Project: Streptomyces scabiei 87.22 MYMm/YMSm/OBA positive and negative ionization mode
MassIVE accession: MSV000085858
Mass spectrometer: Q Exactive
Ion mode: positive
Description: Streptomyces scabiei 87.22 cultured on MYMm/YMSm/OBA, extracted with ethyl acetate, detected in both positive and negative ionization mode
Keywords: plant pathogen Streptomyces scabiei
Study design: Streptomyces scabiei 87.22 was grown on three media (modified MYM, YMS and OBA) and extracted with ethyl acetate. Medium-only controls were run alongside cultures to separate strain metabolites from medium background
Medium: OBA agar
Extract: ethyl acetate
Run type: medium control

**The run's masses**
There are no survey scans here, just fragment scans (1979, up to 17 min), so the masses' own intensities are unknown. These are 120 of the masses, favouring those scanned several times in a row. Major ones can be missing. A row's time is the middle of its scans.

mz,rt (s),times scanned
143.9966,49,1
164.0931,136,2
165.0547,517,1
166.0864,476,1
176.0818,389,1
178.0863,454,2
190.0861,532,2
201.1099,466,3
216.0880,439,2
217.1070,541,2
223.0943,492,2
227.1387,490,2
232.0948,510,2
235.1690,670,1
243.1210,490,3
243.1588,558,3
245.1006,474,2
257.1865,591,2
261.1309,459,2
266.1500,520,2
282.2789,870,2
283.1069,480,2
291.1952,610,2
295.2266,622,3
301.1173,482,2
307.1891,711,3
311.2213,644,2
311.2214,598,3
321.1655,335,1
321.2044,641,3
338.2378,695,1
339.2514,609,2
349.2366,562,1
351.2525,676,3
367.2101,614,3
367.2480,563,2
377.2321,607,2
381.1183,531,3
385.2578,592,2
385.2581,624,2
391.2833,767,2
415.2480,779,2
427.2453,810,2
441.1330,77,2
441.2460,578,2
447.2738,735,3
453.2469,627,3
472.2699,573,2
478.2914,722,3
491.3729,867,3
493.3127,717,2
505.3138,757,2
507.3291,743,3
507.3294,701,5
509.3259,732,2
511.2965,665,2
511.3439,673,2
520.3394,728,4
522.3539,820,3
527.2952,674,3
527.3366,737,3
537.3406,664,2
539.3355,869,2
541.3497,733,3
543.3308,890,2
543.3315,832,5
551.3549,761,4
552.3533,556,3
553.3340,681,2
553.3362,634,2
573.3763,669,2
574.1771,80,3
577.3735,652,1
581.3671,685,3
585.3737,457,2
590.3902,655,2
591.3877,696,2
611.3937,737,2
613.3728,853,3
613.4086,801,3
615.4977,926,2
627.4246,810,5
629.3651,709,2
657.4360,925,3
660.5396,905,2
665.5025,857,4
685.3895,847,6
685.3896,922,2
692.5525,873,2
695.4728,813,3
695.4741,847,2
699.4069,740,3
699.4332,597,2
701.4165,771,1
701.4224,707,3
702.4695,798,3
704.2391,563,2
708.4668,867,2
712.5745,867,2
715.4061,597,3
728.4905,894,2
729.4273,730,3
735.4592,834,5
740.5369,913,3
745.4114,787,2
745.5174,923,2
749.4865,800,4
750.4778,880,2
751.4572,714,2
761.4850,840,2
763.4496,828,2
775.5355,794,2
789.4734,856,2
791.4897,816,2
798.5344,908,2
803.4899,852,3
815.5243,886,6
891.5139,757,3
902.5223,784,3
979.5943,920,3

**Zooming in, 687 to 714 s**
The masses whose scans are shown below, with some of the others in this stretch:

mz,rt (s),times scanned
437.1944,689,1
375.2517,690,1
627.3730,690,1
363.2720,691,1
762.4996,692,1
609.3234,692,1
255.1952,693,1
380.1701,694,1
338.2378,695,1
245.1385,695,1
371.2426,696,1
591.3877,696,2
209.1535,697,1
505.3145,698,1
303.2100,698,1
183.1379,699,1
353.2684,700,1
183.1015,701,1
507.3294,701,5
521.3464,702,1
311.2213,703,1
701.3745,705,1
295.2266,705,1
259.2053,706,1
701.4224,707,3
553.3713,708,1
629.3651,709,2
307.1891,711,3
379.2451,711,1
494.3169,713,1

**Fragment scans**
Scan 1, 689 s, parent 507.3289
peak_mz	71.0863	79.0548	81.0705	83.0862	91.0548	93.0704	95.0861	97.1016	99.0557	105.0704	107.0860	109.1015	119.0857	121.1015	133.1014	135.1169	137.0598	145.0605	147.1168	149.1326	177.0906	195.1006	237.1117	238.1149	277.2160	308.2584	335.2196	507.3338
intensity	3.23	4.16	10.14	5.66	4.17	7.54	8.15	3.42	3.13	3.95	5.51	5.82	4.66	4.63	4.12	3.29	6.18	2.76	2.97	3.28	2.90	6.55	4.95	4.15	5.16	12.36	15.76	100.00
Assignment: Candidate ion formulas, none certain: C25H43N6O5+ 0.14. Small ions: 149.1326 C11H17+, 147.1168 C11H15+, 135.1169 C10H15+, 133.1014 C10H13+, 121.1015 C9H13+, 119.0857 C9H11+, 109.1015 C8H13+, 107.0860 C8H11+, 105.0704 C8H9+, 99.0557 C4H7N2O+, 97.1016 C7H13+, 95.0861 C7H11+, 93.0704 C7H9+, 91.0548 C7H7+, 83.0862 C6H11+, 81.0705 C6H9+, 79.0548 C6H7+. Commonly read as 91.0548 (benzyl or tropylium), though other structures fit.

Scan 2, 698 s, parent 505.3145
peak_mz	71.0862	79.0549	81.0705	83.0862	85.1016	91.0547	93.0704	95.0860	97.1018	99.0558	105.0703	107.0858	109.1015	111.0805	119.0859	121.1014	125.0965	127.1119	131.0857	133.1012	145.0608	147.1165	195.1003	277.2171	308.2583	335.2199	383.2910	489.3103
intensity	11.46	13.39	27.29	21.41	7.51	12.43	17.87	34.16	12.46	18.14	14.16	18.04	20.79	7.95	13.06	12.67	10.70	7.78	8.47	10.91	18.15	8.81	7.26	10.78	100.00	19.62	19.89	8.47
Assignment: Small ions: 145.0608 C5H9N2O3+, 133.1012 C10H13+, 131.0857 C10H11+, 127.1119 C8H15O+, 125.0965 C8H13O+, 121.1014 C9H13+, 119.0859 C9H11+, 111.0805 C7H11O+, 109.1015 C8H13+, 107.0858 C8H11+, 105.0703 C8H9+, 99.0558 C4H7N2O+, 97.1018 C7H13+, 95.0860 C7H11+, 93.0704 C7H9+, 91.0547 C7H7+, 85.1016 C6H13+, 81.0705 C6H9+.

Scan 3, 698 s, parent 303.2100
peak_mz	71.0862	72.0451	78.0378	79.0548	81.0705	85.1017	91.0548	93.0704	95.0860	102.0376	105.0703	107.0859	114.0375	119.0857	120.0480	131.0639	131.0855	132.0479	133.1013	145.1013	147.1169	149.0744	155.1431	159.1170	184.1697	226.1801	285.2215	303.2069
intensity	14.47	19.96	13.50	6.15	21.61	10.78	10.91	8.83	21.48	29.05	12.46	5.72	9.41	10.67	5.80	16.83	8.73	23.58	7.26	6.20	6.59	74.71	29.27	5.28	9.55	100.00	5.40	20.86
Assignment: Candidate ion formulas, none certain: C15H31N2O2S+ 0.21. Small ions: 159.1170 C12H15+, 155.1431 C10H19O+, 147.1169 C11H15+, 145.1013 C11H13+, 133.1013 C10H13+, 131.0855 C10H11+, 119.0857 C9H11+, 107.0859 C8H11+, 105.0703 C8H9+, 95.0860 C7H11+, 93.0704 C7H9+, 91.0548 C7H7+, 85.1017 C6H13+, 81.0705 C6H9+, 79.0548 C6H7+.

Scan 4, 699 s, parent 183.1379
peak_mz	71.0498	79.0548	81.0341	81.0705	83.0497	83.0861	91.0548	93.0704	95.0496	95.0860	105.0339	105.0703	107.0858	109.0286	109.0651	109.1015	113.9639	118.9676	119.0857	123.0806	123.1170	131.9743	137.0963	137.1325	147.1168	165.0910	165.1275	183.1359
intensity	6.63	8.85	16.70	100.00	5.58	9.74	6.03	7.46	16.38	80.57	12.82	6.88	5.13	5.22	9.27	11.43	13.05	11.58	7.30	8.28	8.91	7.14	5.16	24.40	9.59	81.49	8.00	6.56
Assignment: Ion formula C11H19O2+; adduct and structure open.
Fragment ions: 165.1275 C11H17O+ (H2O lost); 147.1168 C11H15+ (2 H2O lost); 137.1325 C10H17+ (CH2O2 lost); 137.0963 C9H13O+ (C2H6O lost); 123.1170 C9H15+ (C2H4O2 lost); 123.0806 C8H11O+ (C3H8O lost); 119.0857 C9H11+; 109.1015 C8H13+ (C3H6O2 lost); 109.0651 C7H9O+ (C4H10O lost); 107.0858 C8H11+ (C3H8O2 lost); 105.0703 C8H9+; 95.0860 C7H11+ (C4H8O2 lost); 95.0496 C6H7O+ (C5H12O lost); 93.0704 C7H9+ (C4H10O2 lost); 91.0548 C7H7+; 83.0861 C6H11+ (C5H8O2 lost); 83.0497 C5H7O+ (C6H12O lost); 81.0705 C6H9+ (C5H10O2 lost); 81.0341 C5H5O+ (C6H14O lost); 79.0548 C6H7+ (C5H12O2 lost); 71.0498 C4H7O+ (C7H12O lost)

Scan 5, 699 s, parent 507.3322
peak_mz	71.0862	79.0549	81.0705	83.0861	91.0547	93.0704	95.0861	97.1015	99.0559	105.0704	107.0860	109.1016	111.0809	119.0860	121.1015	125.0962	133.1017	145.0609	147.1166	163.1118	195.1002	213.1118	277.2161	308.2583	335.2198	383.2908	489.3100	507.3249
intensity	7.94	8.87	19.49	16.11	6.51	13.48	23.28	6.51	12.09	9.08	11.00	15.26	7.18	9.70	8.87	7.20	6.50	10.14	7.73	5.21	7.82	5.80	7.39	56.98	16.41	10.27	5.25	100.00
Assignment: Small ions: 163.1118 C11H15O+, 145.0609 C5H9N2O3+, 133.1017 C10H13+, 125.0962 C8H13O+, 121.1015 C9H13+, 119.0860 C9H11+, 111.0809 C7H11O+, 109.1016 C8H13+, 107.0860 C8H11+, 105.0704 C8H9+, 99.0559 C4H7N2O+, 97.1015 C7H13+, 95.0861 C7H11+, 93.0704 C7H9+, 91.0547 C7H7+, 83.0861 C6H11+, 79.0549 C6H7+.

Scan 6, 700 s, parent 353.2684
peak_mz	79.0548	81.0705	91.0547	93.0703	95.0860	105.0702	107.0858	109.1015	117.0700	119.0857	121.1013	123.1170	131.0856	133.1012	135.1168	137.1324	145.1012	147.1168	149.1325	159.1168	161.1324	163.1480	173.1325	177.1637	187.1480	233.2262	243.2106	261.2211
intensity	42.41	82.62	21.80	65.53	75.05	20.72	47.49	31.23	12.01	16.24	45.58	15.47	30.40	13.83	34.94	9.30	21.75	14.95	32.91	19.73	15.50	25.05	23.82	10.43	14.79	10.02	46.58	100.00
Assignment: Lipid MG 18:3 (C21H36O4, [M+H]+); chains and positions are not fixed.
Fragment ions: 261.2211 C18H29O+ (C3H8O3 lost); 243.2106 C18H27+; 233.2262 C17H29+ (C4H8O4 lost); 187.1480 C14H19+; 177.1637 C13H21+ (C8H16O4 lost); 173.1325 C13H17+; 163.1480 C12H19+ (C9H18O4 lost); 161.1324 C12H17+ (C9H20O4 lost); 159.1168 C12H15+; 149.1325 C11H17+; 147.1168 C11H15+; 145.1012 C11H13+; 137.1324 C10H17+; 135.1168 C10H15+; 133.1012 C10H13+; 131.0856 C10H11+; 123.1170 C9H15+; 121.1013 C9H13+; 119.0857 C9H11+; 117.0700 C9H9+; 109.1015 C8H13+; 107.0858 C8H11+; 105.0702 C8H9+; 95.0860 C7H11+; 93.0703 C7H9+; 91.0547 C7H7+; 81.0705 C6H9+; 79.0548 C6H7+

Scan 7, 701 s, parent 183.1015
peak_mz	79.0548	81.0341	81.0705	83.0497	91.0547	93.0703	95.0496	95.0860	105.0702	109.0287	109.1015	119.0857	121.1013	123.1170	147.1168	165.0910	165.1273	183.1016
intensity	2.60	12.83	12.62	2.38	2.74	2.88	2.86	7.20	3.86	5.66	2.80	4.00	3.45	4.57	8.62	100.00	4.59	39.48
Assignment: Ion C10H15O3+, likely [M+H]+ of C10H14O3; structure open.
Fragment ions: 183.1016 precursor; 165.0910 C10H13O2+ (H2O lost); 109.0287 C6H5O2+ (C4H10O lost); 95.0860 C7H11+ (C3H4O3 lost); 81.0705 C6H9+ (C4H6O3 lost); 81.0341 C5H5O+ (C5H10O2 lost)
Possible structures for C10H14O3 [M+H]+ (probability): 5-pentylfuran-2-carboxylic acid, CCCCCc1ccc(C(=O)O)o1, p=0.33; 5-(3-methylbutyl)furan-2-carboxylic acid, CC(C)CCc1ccc(C(=O)O)o1, p=0.11; 5-pentylfuran-3-carboxylic acid, CCCCCc1cc(C(=O)O)co1, p=0.04; something else, p=0.52

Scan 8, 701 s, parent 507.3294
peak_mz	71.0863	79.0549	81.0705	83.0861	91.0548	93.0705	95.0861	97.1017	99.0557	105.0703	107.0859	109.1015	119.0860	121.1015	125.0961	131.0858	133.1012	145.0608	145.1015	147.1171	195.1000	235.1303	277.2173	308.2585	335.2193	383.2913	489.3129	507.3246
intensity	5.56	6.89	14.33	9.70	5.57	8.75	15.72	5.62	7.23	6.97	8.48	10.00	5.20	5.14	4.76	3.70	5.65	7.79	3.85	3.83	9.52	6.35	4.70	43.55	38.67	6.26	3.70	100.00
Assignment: Small ions: 147.1171 C11H15+, 145.1015 C11H13+, 145.0608 C5H9N2O3+, 133.1012 C10H13+, 131.0858 C10H11+, 125.0961 C8H13O+, 121.1015 C9H13+, 119.0860 C9H11+, 109.1015 C8H13+, 107.0859 C8H11+, 105.0703 C8H9+, 99.0557 C4H7N2O+, 97.1017 C7H13+, 95.0861 C7H11+, 93.0705 C7H9+, 91.0548 C7H7+, 83.0861 C6H11+, 81.0705 C6H9+.

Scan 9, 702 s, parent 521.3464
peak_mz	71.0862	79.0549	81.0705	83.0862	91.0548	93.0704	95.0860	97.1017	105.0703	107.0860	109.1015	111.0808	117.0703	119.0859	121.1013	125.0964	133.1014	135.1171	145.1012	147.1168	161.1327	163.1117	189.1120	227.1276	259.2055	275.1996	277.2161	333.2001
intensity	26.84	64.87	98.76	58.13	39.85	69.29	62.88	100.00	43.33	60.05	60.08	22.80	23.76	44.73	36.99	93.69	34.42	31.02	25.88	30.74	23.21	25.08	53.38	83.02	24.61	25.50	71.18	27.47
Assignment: Ion formula probably C30H49O7+.
Fragment ions: 277.2161 C18H29O2+; 259.2055 C18H27O+; 227.1276 C12H19O4+; 189.1120 C9H17O4+; 163.1117 C11H15O+; 161.1327 C12H17+; 147.1168 C11H15+; 145.1012 C11H13+; 135.1171 C10H15+; 133.1014 C10H13+; 125.0964 C8H13O+; 121.1013 C9H13+; 119.0859 C9H11+; 117.0703 C9H9+; 111.0808 C7H11O+; 109.1015 C8H13+; 107.0860 C8H11+; 105.0703 C8H9+; 97.1017 C7H13+; 95.0860 C7H11+; 93.0704 C7H9+; 91.0548 C7H7+; 83.0862 C6H11+; 81.0705 C6H9+; 79.0549 C6H7+; 71.0862 C5H11+

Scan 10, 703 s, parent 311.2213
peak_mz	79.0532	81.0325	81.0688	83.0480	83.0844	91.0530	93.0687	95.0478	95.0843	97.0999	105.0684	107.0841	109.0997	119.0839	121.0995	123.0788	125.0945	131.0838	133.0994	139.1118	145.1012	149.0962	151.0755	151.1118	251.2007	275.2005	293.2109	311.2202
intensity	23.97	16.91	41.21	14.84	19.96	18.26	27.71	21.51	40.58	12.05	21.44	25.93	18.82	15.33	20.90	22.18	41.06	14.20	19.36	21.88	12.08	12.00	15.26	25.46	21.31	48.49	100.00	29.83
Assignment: Ion formula probably C18H31O4+. This ion alone may not settle the call.

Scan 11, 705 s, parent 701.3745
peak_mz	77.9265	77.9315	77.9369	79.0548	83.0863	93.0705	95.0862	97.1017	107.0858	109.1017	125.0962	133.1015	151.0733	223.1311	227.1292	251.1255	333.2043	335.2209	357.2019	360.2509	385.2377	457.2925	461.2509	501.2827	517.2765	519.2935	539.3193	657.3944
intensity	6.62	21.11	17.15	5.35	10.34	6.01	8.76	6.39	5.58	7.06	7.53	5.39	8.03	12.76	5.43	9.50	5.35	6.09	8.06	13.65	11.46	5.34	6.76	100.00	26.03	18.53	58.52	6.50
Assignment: Small ions: 133.1015 C10H13+, 125.0962 C8H13O+, 109.1017 C8H13+, 107.0858 C8H11+, 97.1017 C7H13+, 93.0705 C7H9+, 79.0548 C6H7+.

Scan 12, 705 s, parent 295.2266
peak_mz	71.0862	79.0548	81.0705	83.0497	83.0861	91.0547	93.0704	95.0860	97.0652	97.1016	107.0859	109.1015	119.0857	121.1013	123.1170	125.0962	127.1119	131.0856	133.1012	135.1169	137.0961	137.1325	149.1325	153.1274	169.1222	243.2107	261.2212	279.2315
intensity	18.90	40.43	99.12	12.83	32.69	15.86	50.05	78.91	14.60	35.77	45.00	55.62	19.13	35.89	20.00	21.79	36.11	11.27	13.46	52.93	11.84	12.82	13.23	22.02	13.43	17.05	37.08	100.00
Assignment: Ion formula C18H31O3+; adduct and structure open.
Fragment ions: 169.1222 C10H17O2+ (C8H14O lost); 153.1274 C10H17O+ (C8H14O2 lost); 149.1325 C11H17+ (C7H14O3 lost); 137.1325 C10H17+ (C8H14O3 lost); 137.0961 C9H13O+ (C9H18O2 lost); 135.1169 C10H15+ (C8H16O3 lost); 133.1012 C10H13+ (C8H18O3 lost); 131.0856 C10H11+; 127.1119 C8H15O+ (C10H16O2 lost); 125.0962 C8H13O+ (C10H18O2 lost); 123.1170 C9H15+ (C9H16O3 lost); 121.1013 C9H13+ (C9H18O3 lost); 119.0857 C9H11+ (C9H20O3 lost); 109.1015 C8H13+ (C10H18O3 lost); 107.0859 C8H11+ (C10H20O3 lost); 97.1016 C7H13+ (C11H18O3 lost); 97.0652 C6H9O+ (C12H22O2 lost); 95.0860 C7H11+; 93.0704 C7H9+; 91.0547 C7H7+; 83.0861 C6H11+; 83.0497 C5H7O+; 81.0705 C6H9+; 79.0548 C6H7+; 71.0862 C5H11+

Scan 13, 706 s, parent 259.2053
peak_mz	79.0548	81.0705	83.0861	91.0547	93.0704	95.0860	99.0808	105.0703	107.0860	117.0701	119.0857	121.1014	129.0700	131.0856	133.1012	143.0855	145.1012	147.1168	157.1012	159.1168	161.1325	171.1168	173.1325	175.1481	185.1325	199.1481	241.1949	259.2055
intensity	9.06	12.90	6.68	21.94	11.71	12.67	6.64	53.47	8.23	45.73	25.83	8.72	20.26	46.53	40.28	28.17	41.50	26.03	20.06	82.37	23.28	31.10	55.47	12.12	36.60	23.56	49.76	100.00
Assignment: Ion formula C18H27O+; adduct and structure open.
Fragment ions: 259.2055 precursor; 241.1949 C18H25+ (H2O lost); 199.1481 C15H19+ (C3H8O lost); 185.1325 C14H17+ (C4H10O lost); 175.1481 C13H19+ (C5H8O lost); 173.1325 C13H17+ (C5H10O lost); 171.1168 C13H15+ (C5H12O lost); 161.1325 C12H17+ (C6H10O lost); 159.1168 C12H15+ (C6H12O lost); 157.1012 C12H13+ (C6H14O lost); 147.1168 C11H15+ (C7H12O lost); 145.1012 C11H13+ (C7H14O lost); 143.0855 C11H11+ (C7H16O lost); 133.1012 C10H13+ (C8H14O lost); 131.0856 C10H11+ (C8H16O lost); 129.0700 C10H9+ (C8H18O lost); 121.1014 C9H13+ (C9H14O lost); 119.0857 C9H11+ (C9H16O lost); 117.0701 C9H9+ (C9H18O lost); 107.0860 C8H11+ (C10H16O lost); 105.0703 C8H9+ (C10H18O lost); 99.0808 C6H11O+ (C12H16 lost); 95.0860 C7H11+ (C11H16O lost); 93.0704 C7H9+ (C11H18O lost); 91.0547 C7H7+ (C11H20O lost); 83.0861 C6H11+ (C12H16O lost); 81.0705 C6H9+ (C12H18O lost); 79.0548 C6H7+ (C12H20O lost)

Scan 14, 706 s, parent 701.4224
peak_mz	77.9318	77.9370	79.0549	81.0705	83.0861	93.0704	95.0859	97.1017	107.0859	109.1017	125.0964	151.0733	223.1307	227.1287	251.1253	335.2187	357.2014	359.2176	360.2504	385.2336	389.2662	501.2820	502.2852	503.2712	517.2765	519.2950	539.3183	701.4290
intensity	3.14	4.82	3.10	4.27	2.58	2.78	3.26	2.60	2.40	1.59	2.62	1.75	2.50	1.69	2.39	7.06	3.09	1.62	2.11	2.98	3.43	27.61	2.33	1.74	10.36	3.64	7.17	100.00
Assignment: Small ions: 125.0964 C8H13O+, 109.1017 C8H13+, 107.0859 C8H11+, 97.1017 C7H13+, 95.0859 C7H11+, 93.0704 C7H9+, 83.0861 C6H11+, 81.0705 C6H9+.

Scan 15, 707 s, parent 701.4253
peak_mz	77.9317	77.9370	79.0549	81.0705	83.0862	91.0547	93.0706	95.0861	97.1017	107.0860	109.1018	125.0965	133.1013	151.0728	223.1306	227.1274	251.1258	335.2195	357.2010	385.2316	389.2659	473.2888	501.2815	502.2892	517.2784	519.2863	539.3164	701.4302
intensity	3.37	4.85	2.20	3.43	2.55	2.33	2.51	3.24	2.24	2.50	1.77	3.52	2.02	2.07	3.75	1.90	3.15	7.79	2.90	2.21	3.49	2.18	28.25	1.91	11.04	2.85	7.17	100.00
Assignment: Small ions: 133.1013 C10H13+, 125.0965 C8H13O+, 109.1018 C8H13+, 107.0860 C8H11+, 97.1017 C7H13+, 95.0861 C7H11+, 93.0706 C7H9+, 91.0547 C7H7+, 81.0705 C6H9+, 79.0549 C6H7+.

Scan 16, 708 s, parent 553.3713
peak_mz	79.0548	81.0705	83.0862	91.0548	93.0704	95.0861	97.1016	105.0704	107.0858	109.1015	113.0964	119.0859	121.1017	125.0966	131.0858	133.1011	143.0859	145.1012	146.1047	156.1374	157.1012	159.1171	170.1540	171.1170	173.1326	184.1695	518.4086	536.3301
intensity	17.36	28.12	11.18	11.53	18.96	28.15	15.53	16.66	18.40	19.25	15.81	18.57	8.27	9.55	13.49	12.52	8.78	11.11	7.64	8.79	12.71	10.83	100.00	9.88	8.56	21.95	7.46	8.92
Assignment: Small ions: 173.1326 C13H17+, 171.1170 C13H15+, 170.1540 C10H20NO+, 159.1171 C12H15+, 157.1012 C12H13+, 145.1012 C11H13+, 143.0859 C11H11+, 133.1011 C10H13+, 131.0858 C10H11+, 125.0966 C8H13O+, 121.1017 C9H13+, 119.0859 C9H11+, 113.0964 C7H13O+, 109.1015 C8H13+, 107.0858 C8H11+, 105.0704 C8H9+, 97.1016 C7H13+, 95.0861 C7H11+, 93.0704 C7H9+, 91.0548 C7H7+, 83.0862 C6H11+, 81.0705 C6H9+, 79.0548 C6H7+.

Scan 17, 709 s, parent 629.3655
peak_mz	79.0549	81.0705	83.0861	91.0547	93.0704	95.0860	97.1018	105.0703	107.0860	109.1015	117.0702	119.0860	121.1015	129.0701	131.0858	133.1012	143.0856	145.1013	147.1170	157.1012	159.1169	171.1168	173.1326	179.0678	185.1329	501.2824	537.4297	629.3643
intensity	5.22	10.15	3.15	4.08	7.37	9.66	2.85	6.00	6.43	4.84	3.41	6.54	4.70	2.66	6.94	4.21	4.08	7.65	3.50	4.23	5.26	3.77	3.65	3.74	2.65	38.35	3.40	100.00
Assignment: Ion formula probably C34H54NaO9+.
Fragment ions: 629.3643 precursor; 501.2824 C27H42NaO7+ (C7H12O2 lost); 185.1329 C14H17+; 179.0678 C8H12NaO3+; 173.1326 C13H17+; 171.1168 C13H15+; 159.1169 C12H15+; 157.1012 C12H13+; 147.1170 C11H15+; 145.1013 C11H13+; 143.0856 C11H11+; 133.1012 C10H13+; 131.0858 C10H11+; 129.0701 C10H9+; 121.1015 C9H13+; 119.0860 C9H11+; 117.0702 C9H9+; 109.1015 C8H13+; 107.0860 C8H11+; 105.0703 C8H9+; 97.1018 C7H13+; 95.0860 C7H11+; 93.0704 C7H9+; 91.0547 C7H7+; 83.0861 C6H11+; 81.0705 C6H9+; 79.0549 C6H7+

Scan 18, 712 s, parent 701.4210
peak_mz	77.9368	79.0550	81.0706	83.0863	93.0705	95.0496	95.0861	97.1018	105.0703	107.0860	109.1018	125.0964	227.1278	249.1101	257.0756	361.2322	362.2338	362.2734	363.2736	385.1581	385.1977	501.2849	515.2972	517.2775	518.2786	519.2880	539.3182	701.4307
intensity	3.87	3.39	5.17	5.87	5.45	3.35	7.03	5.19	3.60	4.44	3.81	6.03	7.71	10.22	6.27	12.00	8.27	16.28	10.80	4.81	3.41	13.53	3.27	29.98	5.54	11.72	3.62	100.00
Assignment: Small ions: 125.0964 C8H13O+, 109.1018 C8H13+, 107.0860 C8H11+, 105.0703 C8H9+, 97.1018 C7H13+, 95.0861 C7H11+, 95.0496 C6H7O+, 93.0705 C7H9+.

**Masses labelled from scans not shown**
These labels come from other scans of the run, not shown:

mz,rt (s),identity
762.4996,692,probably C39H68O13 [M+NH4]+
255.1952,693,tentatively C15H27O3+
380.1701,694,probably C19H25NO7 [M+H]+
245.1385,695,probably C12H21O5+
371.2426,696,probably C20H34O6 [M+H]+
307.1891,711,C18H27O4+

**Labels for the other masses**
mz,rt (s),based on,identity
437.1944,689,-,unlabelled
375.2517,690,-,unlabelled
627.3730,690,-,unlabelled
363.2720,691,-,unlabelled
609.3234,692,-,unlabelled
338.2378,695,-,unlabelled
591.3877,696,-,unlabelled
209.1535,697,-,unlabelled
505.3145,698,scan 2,unlabelled
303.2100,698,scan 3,unlabelled
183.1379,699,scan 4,C11H19O2+
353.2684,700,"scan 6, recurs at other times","MG 18:3, C21H36O4 [M+H]+ (perhaps background, or a peak's tail)"
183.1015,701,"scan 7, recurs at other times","probably C10H14O3 [M+H]+ (perhaps background, or a peak's tail)"
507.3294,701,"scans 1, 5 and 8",unlabelled
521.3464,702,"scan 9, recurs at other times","tentatively C30H49O7+ (perhaps background, or a peak's tail)"
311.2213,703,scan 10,tentatively C18H31O4+
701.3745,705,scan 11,unlabelled
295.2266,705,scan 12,C18H31O3+
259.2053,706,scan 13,C18H27O+
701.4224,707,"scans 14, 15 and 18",unlabelled
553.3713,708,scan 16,unlabelled
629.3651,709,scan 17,tentatively C34H54NaO9+
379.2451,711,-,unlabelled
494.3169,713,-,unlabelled